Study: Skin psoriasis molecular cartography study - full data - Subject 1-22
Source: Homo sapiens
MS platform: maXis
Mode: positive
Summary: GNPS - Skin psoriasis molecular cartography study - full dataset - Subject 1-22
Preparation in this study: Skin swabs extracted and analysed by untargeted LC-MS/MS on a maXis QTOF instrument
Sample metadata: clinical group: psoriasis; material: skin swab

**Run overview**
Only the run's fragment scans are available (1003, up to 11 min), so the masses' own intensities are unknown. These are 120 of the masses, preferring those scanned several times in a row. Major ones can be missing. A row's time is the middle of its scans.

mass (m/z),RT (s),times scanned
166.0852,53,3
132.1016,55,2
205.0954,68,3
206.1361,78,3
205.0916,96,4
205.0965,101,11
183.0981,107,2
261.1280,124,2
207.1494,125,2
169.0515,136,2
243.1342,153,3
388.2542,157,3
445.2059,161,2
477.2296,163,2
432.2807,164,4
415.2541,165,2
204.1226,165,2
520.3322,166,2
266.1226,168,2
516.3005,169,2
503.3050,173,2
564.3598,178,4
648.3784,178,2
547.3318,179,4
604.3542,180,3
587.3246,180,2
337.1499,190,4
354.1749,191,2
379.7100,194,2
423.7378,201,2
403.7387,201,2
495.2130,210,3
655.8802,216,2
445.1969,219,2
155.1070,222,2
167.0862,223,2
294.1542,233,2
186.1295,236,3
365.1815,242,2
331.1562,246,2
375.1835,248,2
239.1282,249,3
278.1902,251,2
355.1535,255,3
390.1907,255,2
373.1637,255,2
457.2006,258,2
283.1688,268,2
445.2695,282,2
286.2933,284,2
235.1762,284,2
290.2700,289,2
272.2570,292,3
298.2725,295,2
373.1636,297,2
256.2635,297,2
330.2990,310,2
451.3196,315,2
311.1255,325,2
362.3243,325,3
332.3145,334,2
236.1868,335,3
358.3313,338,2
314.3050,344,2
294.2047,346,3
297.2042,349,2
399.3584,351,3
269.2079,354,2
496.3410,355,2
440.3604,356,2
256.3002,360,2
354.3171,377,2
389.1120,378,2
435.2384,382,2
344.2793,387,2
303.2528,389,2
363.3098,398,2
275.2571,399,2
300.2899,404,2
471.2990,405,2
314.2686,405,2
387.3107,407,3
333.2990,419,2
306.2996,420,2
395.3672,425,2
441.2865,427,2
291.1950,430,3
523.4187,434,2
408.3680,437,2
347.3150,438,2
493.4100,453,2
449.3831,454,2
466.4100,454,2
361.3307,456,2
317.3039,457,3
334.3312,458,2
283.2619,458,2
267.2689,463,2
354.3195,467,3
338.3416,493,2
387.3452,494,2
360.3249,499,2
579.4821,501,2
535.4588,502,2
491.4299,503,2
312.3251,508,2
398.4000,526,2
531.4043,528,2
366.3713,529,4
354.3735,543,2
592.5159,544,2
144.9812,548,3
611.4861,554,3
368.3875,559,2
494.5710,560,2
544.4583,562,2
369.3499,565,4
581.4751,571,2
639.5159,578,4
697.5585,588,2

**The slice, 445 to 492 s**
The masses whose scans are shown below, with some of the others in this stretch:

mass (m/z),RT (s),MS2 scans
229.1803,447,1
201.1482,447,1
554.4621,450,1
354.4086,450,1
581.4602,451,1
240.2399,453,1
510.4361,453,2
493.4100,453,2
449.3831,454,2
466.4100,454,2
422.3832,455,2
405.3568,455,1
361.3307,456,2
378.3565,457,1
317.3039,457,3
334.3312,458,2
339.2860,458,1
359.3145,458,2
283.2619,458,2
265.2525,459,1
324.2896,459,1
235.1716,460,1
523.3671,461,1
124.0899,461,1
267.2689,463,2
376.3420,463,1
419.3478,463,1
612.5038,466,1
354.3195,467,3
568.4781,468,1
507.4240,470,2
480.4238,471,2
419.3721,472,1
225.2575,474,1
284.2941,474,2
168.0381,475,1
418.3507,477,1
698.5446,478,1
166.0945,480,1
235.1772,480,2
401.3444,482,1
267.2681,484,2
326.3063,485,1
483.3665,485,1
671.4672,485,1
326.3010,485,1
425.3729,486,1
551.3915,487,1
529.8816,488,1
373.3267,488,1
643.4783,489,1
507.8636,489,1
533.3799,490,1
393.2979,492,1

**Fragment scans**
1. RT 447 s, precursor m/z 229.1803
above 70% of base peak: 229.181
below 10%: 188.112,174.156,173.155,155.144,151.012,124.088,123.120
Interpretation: Tentative composition C13H25O3+.

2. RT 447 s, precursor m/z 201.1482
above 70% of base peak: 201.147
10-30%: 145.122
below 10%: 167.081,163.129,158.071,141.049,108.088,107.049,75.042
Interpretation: Tentative composition C11H21O3+.

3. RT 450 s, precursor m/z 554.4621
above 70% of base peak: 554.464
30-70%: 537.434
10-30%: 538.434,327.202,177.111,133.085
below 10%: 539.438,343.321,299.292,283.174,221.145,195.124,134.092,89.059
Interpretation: [M+NH4]+ of C29H60O8; a weak lead is CCCCCCCCCCCCCCCOCCOCCOCCOCCOCCOCCOCCO or something close to it. Class: Organooxygen compounds.
Annotated peaks:
554.464: C29H64NO8+ precursor
537.434: C29H61O8+
327.202: C14H31O8+
299.292: C19H39O2+
283.174: C12H27O7+
195.124: C8H19O5+

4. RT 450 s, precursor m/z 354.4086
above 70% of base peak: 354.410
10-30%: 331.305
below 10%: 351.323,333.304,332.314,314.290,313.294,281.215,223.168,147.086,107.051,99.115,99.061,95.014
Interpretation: Tentative composition C24H52N+.

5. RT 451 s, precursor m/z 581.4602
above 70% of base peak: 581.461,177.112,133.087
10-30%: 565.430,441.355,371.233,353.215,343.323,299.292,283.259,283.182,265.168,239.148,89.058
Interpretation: Tentative composition C31H65O9+.
Possible structures for C31H64O9 [M+H]+ (probability):
CCCCCCCCCCCCCCCOCCOCCOCCOCCOCCOCCOCCOCCO (0.31)
CC(C)CCCC(C)CCCC(C)CCOCCOCCOCCOCCOCCOCCOCCOCCO (0.03)
not listed (0.66)
Annotated peaks:
581.461: C31H65O9+ precursor
565.430: C30H61O9+
353.215: C16H33O8+
299.292: C19H39O2+
239.148: C10H23O6+

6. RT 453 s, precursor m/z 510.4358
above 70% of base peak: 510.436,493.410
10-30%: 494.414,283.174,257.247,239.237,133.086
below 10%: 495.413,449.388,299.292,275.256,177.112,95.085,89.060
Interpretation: [M+NH4]+ of C27H56O7; a weak lead is CCCCCCCCCCCCCCCOCCOCCOCCOCCOCCOCCO or something close to it. Class: Organooxygen compounds.
Annotated peaks:
510.436: C27H60NO7+ precursor
493.410: C27H57O7+
283.174: C12H27O7+
275.256: C16H35O3+
257.247: C16H33O2+
239.237: C16H31O+

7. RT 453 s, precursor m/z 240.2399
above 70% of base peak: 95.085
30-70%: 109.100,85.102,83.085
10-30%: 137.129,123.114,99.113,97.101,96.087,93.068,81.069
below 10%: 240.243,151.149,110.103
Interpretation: No annotation.

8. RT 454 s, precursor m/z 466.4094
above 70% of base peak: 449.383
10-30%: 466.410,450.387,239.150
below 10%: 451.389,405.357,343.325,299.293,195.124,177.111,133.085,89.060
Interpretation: [M+NH4]+ of C25H52O6; a weak lead is CCCCCCCCCCCCCCCOCCOCCOCCOCCOCCO or something close to it. Class: Organooxygen compounds.
Annotated peaks:
466.410: C25H56NO6+ precursor
449.383: C25H53O6+
405.357: C23H49O5+
239.150: C10H23O6+

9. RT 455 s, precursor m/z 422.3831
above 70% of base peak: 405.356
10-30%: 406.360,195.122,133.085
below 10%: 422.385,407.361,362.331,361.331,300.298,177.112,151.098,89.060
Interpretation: [M+NH4]+ of C23H48O5; a weak lead is 2-[2-[2-(2-pentadecoxyethoxy)ethoxy]ethoxy]ethanol, CCCCCCCCCCCCCCCOCCOCCOCCOCCO or something close to it. Class: Organooxygen compounds.
Annotated peaks:
422.385: C23H52NO5+ precursor
405.356: C23H49O5+
195.122: C8H19O5+

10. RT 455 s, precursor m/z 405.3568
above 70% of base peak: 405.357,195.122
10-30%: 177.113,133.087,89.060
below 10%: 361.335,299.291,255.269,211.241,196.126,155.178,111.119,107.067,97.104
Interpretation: Appears at about the same time as scan 9, and together they fit one molecule, C23H48O5, as [M+NH4]+ there and [M+H]+ here. [M+H]+ of C23H48O5; a weak lead is 2-[2-[2-(2-pentadecoxyethoxy)ethoxy]ethoxy]ethanol, CCCCCCCCCCCCCCCOCCOCCOCCOCCO or something close to it. Class: Organooxygen compounds.
Annotated peaks:
405.357: C23H49O5+ precursor
255.269: C17H35O+
195.122: C8H19O5+

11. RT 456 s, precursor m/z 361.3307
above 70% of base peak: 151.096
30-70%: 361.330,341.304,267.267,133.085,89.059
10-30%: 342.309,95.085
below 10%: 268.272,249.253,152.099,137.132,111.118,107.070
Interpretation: [M+H]+ of C21H44O4; a weak lead is 2-[2-(2-pentadecoxyethoxy)ethoxy]ethanol, CCCCCCCCCCCCCCCOCCOCCOCCO or something close to it. Class: Organooxygen compounds.
Annotated peaks:
361.330: C21H45O4+ precursor
267.267: C18H35O+
151.096: C6H15O4+
137.132: C10H17+
107.070: C4H11O3+
95.085: C7H11+

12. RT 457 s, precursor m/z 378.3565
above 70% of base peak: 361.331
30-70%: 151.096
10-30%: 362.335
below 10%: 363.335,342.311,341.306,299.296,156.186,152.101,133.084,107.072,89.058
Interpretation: Appears at about the same time as scan 11, and together they fit one molecule, C21H44O4, as [M+H]+ there and [M+NH4]+ here. [M+NH4]+ of C21H44O4; a weak lead is 2-[2-(2-pentadecoxyethoxy)ethoxy]ethanol, CCCCCCCCCCCCCCCOCCOCCOCCO or something close to it.
Annotated peaks:
361.331: C21H45O4+
151.096: C6H15O4+

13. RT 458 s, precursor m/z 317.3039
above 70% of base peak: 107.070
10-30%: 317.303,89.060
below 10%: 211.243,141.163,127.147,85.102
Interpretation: Likely formula C19H40O3 ([M+H]+, ion C19H41O3+).
Possible structures for C19H40O3 [M+H]+ (probability):
2-(2-pentadecoxyethoxy)ethanol, CCCCCCCCCCCCCCCOCCOCCO (0.50)
2-[2-(3,7,11-trimethyldodecoxy)ethoxy]ethanol, CC(C)CCCC(C)CCCC(C)CCOCCOCCO (0.04)
not listed (0.46)
Annotated peaks:
317.303: C19H41O3+ precursor
127.147: C9H19+
107.070: C4H11O3+
85.102: C6H13+

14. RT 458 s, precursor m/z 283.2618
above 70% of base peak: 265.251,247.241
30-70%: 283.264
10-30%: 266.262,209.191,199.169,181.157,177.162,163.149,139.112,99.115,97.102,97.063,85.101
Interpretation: Tentative composition C18H35O2+.
Annotated peaks:
283.264: C18H35O2+ precursor
265.251: C18H33O+
247.241: C18H31+
209.191: C14H25O+
199.169: C12H23O2+
181.157: C12H21O+
139.112: C9H15O+
85.101: C6H13+

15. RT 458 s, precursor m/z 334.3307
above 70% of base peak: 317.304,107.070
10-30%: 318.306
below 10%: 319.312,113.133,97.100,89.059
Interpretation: Appears at about the same time as scan 13, and together they fit one molecule, C19H40O3, as [M+H]+ there and [M+NH4]+ here. That would make the ion C19H44NO3+.
Annotated peaks:
317.304: C19H41O3+
107.070: C4H11O3+

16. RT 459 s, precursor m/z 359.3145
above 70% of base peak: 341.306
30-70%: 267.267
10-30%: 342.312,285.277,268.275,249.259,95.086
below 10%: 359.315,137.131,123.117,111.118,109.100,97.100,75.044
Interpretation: Probably MG 18:0, C21H42O4, as [M+H]+.
Annotated peaks:
359.315: C21H43O4+ precursor
341.306: C21H41O3+
285.277: C18H37O2+
267.267: C18H35O+
123.117: C9H15+
111.118: C8H15+
109.100: C8H13+
95.086: C7H11+
75.044: C3H7O2+

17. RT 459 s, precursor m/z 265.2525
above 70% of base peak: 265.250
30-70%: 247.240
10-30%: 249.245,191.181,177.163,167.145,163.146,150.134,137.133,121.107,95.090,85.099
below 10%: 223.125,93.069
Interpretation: Ion formula C18H33O+; adduct and structure open.

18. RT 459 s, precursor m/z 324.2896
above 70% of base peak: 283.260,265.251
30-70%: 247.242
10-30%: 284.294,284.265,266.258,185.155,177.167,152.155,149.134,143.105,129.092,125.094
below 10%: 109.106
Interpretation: Tentative composition C20H38NO2+.
Annotated peaks:
283.260: C18H35O2+
265.251: C18H33O+
247.242: C18H31+

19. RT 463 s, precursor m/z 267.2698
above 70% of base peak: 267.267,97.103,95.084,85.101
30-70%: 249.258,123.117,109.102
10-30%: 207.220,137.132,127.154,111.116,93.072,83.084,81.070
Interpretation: Ion formula C18H35O+; adduct and structure open. Possibly formed in the source.
Annotated peaks:
267.267: C18H35O+ precursor
249.258: C18H33+
137.132: C10H17+
123.117: C9H15+
111.116: C8H15+
95.084: C7H11+
85.101: C6H13+
81.070: C6H9+

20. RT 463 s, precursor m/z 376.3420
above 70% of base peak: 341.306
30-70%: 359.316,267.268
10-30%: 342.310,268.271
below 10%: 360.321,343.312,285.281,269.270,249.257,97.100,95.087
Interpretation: Appears at about the same time as scan 16, and together they fit one molecule, C21H42O4, as [M+H]+ there and [M+NH4]+ here. Probably MG 18:0, C21H42O4, as [M+NH4]+.
Annotated peaks:
359.316: C21H43O4+
341.306: C21H41O3+
267.268: C18H35O+
97.100: C7H13+
95.087: C7H11+

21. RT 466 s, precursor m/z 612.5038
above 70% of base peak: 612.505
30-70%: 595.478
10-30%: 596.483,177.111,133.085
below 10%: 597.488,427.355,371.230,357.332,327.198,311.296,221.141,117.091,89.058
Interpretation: [M+NH4]+ of C32H66O9; a weak lead is CCCCCCCCCCCCCCCCOCCOCCOCCOCCOCCOCCOCCOCCO or something close to it. Class: Organooxygen compounds.
Annotated peaks:
612.505: C32H70NO9+ precursor
595.478: C32H67O9+
327.198: C14H31O8+
311.296: C20H39O2+
117.091: C6H13O2+

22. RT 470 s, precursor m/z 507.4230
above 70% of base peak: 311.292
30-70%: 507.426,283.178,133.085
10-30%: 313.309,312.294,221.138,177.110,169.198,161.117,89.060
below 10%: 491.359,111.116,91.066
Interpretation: Tentative composition C28H59O7+. A better scan would help confirm this.

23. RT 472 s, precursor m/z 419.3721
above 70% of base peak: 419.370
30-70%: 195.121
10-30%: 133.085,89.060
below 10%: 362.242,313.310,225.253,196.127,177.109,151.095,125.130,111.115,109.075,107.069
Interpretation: Ion formula C24H51O5+; adduct and structure open. A better scan would help confirm this.

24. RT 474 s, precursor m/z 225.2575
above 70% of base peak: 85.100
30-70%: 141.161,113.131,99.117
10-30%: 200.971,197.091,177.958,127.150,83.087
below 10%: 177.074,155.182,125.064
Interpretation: Ion formula C16H33+; adduct and structure open. A better scan would help confirm this.
Annotated peaks:
113.131: C8H17+
99.117: C7H15+
85.100: C6H13+

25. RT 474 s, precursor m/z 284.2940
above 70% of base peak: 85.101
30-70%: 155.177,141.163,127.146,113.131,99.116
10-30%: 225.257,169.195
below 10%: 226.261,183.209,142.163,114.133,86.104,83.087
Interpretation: Ion formula C18H38NO+; adduct and structure open.
Annotated peaks:
225.257: C16H33+
169.195: C12H25+
141.163: C10H21+
113.131: C8H17+
99.116: C7H15+
85.101: C6H13+

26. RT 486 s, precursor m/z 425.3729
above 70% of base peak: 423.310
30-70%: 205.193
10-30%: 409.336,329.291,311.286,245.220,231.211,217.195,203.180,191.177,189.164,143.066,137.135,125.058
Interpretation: Unassigned.

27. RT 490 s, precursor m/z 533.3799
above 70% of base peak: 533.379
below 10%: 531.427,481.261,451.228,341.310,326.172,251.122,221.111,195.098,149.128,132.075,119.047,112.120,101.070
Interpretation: Low-mass fragments fit 101.070 C4H9N2O+.

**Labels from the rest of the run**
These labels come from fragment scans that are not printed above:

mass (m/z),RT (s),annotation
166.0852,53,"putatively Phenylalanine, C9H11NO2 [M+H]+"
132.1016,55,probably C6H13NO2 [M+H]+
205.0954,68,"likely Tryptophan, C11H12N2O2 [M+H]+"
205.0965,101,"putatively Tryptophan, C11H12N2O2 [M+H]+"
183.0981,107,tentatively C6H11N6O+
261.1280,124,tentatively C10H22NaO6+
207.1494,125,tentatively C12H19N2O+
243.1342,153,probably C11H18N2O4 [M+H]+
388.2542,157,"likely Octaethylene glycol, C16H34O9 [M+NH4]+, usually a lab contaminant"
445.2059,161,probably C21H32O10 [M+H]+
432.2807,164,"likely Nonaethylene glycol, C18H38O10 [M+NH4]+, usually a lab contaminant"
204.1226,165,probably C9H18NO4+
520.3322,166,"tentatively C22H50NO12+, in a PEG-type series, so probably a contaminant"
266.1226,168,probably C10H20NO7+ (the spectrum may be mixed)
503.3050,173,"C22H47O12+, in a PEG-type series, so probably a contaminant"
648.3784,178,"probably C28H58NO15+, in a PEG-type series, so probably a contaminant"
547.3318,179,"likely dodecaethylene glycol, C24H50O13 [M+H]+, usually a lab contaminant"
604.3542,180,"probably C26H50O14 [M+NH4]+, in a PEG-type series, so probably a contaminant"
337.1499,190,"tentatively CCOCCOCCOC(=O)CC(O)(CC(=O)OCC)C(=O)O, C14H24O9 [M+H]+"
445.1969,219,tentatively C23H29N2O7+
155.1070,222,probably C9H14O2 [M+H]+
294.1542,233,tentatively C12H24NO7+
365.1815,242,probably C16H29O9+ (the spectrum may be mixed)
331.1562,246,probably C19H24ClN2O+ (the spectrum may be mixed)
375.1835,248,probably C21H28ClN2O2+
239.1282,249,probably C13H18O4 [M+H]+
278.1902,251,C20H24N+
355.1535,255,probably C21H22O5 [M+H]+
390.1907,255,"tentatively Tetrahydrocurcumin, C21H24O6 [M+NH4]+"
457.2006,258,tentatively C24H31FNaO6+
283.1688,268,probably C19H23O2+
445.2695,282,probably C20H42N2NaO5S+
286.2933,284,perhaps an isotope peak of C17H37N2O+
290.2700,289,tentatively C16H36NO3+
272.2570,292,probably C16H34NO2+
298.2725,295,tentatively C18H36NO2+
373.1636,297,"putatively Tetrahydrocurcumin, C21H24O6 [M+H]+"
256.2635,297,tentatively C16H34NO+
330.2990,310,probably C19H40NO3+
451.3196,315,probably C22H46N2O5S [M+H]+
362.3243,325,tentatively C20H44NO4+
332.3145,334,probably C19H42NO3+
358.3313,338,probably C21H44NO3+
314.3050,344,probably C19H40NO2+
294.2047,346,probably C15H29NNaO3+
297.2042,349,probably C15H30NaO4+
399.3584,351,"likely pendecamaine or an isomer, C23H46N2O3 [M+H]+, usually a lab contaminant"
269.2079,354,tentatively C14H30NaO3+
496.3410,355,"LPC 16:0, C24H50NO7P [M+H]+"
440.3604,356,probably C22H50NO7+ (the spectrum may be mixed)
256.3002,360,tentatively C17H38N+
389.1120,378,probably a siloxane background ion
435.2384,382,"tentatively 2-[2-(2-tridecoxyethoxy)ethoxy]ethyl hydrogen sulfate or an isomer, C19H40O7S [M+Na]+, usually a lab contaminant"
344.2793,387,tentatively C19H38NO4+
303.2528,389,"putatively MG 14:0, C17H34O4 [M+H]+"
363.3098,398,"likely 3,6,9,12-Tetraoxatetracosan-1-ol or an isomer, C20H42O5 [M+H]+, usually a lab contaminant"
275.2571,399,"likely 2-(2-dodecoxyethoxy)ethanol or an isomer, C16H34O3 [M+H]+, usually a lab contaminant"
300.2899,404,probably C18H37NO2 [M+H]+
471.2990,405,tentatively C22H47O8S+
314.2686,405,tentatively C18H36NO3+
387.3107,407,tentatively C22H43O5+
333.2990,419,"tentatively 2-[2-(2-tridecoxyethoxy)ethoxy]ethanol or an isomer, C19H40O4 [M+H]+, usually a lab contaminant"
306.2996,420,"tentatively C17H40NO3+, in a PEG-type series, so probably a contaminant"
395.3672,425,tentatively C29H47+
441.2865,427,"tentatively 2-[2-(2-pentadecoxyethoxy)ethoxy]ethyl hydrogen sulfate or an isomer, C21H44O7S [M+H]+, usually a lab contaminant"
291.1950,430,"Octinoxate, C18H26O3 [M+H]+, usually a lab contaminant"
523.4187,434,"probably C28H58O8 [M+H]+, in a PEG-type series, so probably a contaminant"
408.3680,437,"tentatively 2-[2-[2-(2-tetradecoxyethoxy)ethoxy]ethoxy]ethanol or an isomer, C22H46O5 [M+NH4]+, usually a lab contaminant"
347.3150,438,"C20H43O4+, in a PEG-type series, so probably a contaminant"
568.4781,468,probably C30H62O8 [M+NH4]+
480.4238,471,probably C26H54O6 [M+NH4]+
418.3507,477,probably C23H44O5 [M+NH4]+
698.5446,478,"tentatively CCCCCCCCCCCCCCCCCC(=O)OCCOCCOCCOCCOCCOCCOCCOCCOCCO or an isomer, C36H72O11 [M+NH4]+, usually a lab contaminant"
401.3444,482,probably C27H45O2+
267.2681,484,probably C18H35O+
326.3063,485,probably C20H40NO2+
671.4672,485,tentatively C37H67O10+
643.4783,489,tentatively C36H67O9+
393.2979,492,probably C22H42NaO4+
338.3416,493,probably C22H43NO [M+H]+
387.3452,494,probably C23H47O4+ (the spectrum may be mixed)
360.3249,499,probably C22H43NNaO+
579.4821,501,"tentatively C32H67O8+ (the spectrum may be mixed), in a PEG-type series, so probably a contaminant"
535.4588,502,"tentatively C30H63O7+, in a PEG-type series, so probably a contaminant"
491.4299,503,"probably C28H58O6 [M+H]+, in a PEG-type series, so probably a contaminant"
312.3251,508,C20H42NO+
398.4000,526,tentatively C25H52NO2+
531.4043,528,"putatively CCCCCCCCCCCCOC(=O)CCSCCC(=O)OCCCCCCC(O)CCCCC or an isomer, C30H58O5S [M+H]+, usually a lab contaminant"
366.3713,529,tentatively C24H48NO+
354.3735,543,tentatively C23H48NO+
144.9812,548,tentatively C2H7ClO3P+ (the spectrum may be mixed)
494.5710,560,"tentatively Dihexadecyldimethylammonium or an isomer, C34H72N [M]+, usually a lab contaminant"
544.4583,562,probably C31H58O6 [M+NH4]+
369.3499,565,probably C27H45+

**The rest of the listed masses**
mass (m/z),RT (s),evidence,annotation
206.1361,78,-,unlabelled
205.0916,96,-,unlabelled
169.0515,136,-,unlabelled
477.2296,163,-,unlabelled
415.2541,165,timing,"probably [M+H]+ of the molecule that gives 432.2807 (likely Nonaethylene glycol), usually a lab contaminant"
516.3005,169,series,"probably a PEG-type polymer or detergent, one of a series with steps of C2H4O"
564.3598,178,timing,"probably [M+NH4]+ of the molecule that gives 547.3318 (likely dodecaethylene glycol), usually a lab contaminant"
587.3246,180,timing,"probably [M+H]+ of the molecule that gives 604.3542 (C26H50O14), in a PEG-type series, so probably a contaminant"
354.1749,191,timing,probably [M+NH4]+ of the molecule that gives 337.1499 (tentatively CCOCCOCCOC(=O)CC(O)(CC(=O)OCC)C(=O)O)
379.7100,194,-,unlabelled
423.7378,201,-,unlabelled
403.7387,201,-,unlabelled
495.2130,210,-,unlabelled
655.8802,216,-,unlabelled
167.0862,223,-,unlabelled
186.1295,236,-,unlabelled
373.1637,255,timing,probably [M+H]+ of the molecule that gives 390.1907 (tentatively Tetrahydrocurcumin)
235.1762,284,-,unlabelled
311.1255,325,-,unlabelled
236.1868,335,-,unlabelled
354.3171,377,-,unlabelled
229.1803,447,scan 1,tentatively C13H25O3+
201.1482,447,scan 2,tentatively C11H21O3+
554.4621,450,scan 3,"tentatively CCCCCCCCCCCCCCCOCCOCCOCCOCCOCCOCCOCCO or an isomer, C29H60O8 [M+NH4]+, usually a lab contaminant"
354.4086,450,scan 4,tentatively C24H52N+
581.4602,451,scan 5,tentatively C31H65O9+
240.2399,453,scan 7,unlabelled
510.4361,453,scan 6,"tentatively CCCCCCCCCCCCCCCOCCOCCOCCOCCOCCOCCO or an isomer, C27H56O7 [M+NH4]+, usually a lab contaminant"
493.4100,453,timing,"probably [M+H]+ of the molecule that gives 510.4361 (tentatively CCCCCCCCCCCCCCCOCCOCCOCCOCCOCCOCCO or an isomer), usually a lab contaminant"
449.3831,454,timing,"probably [M+H]+ of the molecule that gives 466.4100 (tentatively CCCCCCCCCCCCCCCOCCOCCOCCOCCOCCO or an isomer), usually a lab contaminant"
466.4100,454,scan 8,"tentatively CCCCCCCCCCCCCCCOCCOCCOCCOCCOCCO or an isomer, C25H52O6 [M+NH4]+, usually a lab contaminant"
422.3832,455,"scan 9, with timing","probably [M+NH4]+ of the molecule that gives 405.3568 (C23H48O5), usually a lab contaminant"
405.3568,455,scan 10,"tentatively 2-[2-[2-(2-pentadecoxyethoxy)ethoxy]ethoxy]ethanol or an isomer, C23H48O5 [M+H]+, usually a lab contaminant"
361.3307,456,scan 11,"tentatively 2-[2-(2-pentadecoxyethoxy)ethoxy]ethanol or an isomer, C21H44O4 [M+H]+, usually a lab contaminant"
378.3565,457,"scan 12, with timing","probably [M+NH4]+ of the molecule that gives 361.3307 (tentatively 2-[2-(2-pentadecoxyethoxy)ethoxy]ethanol or an isomer), usually a lab contaminant"
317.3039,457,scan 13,"probably C19H40O3 [M+H]+, in a PEG-type series, so probably a contaminant"
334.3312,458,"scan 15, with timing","probably [M+NH4]+ of the molecule that gives 317.3039 (C19H40O3), in a PEG-type series, so probably a contaminant"
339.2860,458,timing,"probably [M+Na]+ of the molecule that gives 317.3039 (C19H40O3), in a PEG-type series, so probably a contaminant"
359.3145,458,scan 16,"likely MG 18:0, C21H42O4 [M+H]+"
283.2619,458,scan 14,tentatively C18H35O2+
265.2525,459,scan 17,probably C18H33O+
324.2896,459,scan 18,tentatively C20H38NO2+
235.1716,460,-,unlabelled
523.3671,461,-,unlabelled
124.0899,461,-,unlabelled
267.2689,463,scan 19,probably C18H35O+
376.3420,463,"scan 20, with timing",probably [M+NH4]+ of the molecule that gives 359.3145 (likely MG 18:0)
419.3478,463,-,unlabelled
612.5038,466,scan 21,"tentatively CCCCCCCCCCCCCCCCOCCOCCOCCOCCOCCOCCOCCOCCO or an isomer, C32H66O9 [M+NH4]+, usually a lab contaminant"
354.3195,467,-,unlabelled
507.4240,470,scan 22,tentatively C28H59O7+
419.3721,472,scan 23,probably C24H51O5+
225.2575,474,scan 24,probably C16H33+
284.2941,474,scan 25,C18H38NO+
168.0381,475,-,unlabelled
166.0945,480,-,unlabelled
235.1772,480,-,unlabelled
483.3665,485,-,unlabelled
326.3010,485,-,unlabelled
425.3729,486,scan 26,unlabelled
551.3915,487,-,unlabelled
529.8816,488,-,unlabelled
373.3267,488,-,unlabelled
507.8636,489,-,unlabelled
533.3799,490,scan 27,unlabelled
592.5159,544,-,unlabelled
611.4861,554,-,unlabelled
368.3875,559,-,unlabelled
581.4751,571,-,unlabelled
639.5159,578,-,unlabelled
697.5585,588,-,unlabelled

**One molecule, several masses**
- At 164 s, 2 masses probably come from one molecule, likely Nonaethylene glycol (C18H38O10), usually a lab contaminant: 432.2807 [M+NH4]+ and 415.2541 [M+H]+.
- At 179 s, 2 masses probably come from one molecule, likely dodecaethylene glycol (C24H50O13), usually a lab contaminant: 547.3318 [M+H]+ and 564.3598 [M+NH4]+.
- At 180 s, 2 masses probably come from one molecule, C26H50O14, in a PEG-type series, so probably a contaminant: 604.3542 [M+NH4]+ and 587.3246 [M+H]+.
- At 190 s, 2 masses probably come from one molecule, tentatively CCOCCOCCOC(=O)CC(O)(CC(=O)OCC)C(=O)O (C14H24O9): 337.1499 [M+H]+ and 354.1749 [M+NH4]+.
- At 255 s, 2 masses probably come from one molecule, tentatively Tetrahydrocurcumin (C21H24O6): 390.1907 [M+NH4]+ and 373.1637 [M+H]+.
- At 453 s, 2 masses probably come from one molecule, tentatively CCCCCCCCCCCCCCCOCCOCCOCCOCCOCCOCCO or an isomer (C27H56O7), usually a lab contaminant: 510.4361 [M+NH4]+ and 493.4100 [M+H]+.
- At 454 s, 2 masses probably come from one molecule, tentatively CCCCCCCCCCCCCCCOCCOCCOCCOCCOCCO or an isomer (C25H52O6), usually a lab contaminant: 466.4100 [M+NH4]+ and 449.3831 [M+H]+.
- At 455 s, 2 masses probably come from one molecule, tentatively 2-[2-[2-(2-pentadecoxyethoxy)ethoxy]ethoxy]ethanol or an isomer (C23H48O5), usually a lab contaminant: 405.3568 [M+H]+ and 422.3832 [M+NH4]+.
- At 456 s, 2 masses probably come from one molecule, tentatively 2-[2-(2-pentadecoxyethoxy)ethoxy]ethanol or an isomer (C21H44O4), usually a lab contaminant: 361.3307 [M+H]+ and 378.3565 [M+NH4]+.
- At 457 s, 3 masses probably come from one molecule, C19H40O3, in a PEG-type series, so probably a contaminant: 317.3039 [M+H]+, 339.2860 [M+Na]+ and 334.3312 [M+NH4]+.
- At 458 s, 2 masses probably come from one molecule, likely MG 18:0 (C21H42O4): 359.3145 [M+H]+ and 376.3420 [M+NH4]+.